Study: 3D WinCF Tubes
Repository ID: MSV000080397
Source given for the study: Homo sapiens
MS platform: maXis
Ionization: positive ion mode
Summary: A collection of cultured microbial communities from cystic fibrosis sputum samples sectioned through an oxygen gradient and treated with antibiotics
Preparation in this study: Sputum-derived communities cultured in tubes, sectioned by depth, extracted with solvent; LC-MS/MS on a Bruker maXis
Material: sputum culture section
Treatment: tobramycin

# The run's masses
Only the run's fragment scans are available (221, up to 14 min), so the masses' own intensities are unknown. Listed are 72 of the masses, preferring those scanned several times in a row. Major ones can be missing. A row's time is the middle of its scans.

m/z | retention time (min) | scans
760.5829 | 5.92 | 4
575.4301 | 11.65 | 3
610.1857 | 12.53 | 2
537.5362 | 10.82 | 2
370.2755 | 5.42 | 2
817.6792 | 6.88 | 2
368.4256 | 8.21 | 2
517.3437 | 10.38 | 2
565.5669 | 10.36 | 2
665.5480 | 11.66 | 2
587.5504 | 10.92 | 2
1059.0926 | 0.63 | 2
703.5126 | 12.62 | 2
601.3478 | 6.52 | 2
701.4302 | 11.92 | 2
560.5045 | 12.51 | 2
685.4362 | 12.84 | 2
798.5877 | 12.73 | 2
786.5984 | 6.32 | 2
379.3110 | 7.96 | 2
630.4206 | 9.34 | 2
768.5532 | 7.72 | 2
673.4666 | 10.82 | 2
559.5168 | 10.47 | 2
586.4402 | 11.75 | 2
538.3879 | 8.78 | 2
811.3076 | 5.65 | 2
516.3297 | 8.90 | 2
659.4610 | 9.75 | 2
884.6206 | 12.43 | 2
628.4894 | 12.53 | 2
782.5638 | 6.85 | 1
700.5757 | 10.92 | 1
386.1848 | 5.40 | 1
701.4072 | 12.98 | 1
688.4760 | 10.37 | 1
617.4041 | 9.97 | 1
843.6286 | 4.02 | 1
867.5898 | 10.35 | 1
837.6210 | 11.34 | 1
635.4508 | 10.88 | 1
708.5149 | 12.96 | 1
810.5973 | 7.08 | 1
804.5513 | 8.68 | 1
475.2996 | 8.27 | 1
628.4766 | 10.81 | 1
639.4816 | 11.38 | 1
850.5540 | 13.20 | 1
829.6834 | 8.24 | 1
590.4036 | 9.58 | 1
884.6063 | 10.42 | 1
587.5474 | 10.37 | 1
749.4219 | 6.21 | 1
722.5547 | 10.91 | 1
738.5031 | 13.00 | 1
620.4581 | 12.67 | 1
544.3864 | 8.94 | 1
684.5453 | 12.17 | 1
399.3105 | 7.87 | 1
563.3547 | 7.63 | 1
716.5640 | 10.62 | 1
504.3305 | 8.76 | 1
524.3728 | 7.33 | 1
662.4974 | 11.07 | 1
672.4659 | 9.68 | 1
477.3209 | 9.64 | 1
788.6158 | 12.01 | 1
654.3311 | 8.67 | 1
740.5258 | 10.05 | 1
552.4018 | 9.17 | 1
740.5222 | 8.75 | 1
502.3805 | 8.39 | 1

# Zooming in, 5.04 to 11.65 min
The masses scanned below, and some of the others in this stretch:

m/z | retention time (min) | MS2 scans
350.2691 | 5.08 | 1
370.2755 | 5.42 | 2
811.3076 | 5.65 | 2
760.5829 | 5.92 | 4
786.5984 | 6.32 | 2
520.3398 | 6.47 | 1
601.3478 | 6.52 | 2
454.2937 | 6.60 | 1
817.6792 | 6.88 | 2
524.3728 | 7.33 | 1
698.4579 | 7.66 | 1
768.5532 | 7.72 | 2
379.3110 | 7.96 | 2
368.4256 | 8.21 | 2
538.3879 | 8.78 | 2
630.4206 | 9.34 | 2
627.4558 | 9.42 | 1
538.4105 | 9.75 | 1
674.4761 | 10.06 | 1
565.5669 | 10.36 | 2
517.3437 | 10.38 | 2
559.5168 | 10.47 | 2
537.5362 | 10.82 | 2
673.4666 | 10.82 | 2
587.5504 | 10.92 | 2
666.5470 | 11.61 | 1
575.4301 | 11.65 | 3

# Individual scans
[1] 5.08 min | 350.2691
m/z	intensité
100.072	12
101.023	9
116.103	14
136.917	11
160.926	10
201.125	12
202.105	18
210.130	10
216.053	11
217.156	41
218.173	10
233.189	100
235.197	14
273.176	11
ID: Composition C21H36NO3+; not identified further. Estimated probability 0.92.
Fragment ions:
m/z 233.189 C16H25O+
m/z 218.173 C11H24NO3+
m/z 217.156 C15H21O+
m/z 101.023 C4H5O3+

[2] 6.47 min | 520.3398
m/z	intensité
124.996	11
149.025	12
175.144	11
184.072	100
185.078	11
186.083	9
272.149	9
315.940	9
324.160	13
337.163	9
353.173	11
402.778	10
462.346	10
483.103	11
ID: Composition C26H51NO7P+; not identified further. Estimated probability 0.93. Class: Glycerophospholipids.
Fragment ions:
m/z 353.173 C15H30O7P+

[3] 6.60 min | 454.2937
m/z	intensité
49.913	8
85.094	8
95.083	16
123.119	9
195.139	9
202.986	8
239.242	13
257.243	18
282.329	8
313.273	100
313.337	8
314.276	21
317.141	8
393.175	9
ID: Composition C21H45NO7P+; not identified further. Estimated probability 0.94. Class: Glycerophospholipids.
Fragment ions:
m/z 313.273 C19H37O3+
m/z 195.139 C12H19O2+

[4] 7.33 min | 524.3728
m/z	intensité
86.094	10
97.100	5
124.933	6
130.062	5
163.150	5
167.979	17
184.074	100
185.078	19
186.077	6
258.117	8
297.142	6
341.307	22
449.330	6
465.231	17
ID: Composition C26H55NO7P+; not identified further. Estimated probability 0.90. Class: Glycerophospholipids.
Fragment ions:
m/z 97.100 C7H13+

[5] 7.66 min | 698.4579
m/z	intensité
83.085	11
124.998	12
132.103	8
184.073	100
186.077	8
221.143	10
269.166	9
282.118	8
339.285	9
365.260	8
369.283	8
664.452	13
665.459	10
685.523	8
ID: Low-mass fragments fit 83.085 C6H11+. Formula: undetermined. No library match.

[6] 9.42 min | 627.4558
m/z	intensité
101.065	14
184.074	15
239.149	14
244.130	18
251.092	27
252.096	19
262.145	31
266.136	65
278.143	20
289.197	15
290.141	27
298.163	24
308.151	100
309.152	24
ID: Candidate ion formulas, none certain: C34H63N2O8+ 0.14. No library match.

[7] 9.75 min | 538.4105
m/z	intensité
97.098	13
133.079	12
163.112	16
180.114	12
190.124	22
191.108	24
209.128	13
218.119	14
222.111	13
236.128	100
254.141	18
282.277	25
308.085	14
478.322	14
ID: Ion formula probably C31H56NO6+. Estimated probability 0.57.
Fragment ions:
m/z 282.277 C18H36NO+
m/z 236.128 C13H18NO3+
m/z 222.111 C12H16NO3+
m/z 218.119 C13H16NO2+
m/z 163.112 C11H15O+

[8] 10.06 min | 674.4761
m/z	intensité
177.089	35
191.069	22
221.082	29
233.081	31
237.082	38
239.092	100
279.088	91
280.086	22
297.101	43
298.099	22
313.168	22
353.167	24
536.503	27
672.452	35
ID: Candidate ion formulas, none certain: C36H69NO8P+ 0.35. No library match.

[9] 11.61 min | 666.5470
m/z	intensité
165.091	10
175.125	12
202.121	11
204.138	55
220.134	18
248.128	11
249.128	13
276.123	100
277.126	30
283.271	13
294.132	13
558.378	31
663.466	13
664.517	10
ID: Formula: undetermined. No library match.

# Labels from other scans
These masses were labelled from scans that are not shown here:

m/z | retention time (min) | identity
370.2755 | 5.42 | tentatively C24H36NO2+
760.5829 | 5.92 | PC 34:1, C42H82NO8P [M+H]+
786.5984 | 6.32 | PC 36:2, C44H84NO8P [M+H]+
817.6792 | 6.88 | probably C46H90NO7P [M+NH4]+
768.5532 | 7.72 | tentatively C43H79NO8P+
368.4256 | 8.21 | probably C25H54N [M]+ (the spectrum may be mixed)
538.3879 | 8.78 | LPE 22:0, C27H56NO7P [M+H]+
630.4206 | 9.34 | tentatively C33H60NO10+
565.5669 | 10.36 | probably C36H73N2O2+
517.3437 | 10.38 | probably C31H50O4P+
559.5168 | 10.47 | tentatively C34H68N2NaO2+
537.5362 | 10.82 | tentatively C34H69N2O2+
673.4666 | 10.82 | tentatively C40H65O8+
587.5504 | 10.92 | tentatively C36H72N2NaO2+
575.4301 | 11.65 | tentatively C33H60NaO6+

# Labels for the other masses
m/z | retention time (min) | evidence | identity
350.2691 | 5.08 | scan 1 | C21H36NO3+
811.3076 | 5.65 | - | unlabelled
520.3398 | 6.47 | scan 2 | C26H51NO7P+
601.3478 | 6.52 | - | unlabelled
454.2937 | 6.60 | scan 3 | C21H45NO7P+
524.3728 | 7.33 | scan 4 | C26H55NO7P+
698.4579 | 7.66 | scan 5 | unlabelled
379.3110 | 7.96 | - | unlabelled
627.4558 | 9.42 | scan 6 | unlabelled
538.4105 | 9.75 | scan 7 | tentatively C31H56NO6+
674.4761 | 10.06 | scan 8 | unlabelled
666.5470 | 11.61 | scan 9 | unlabelled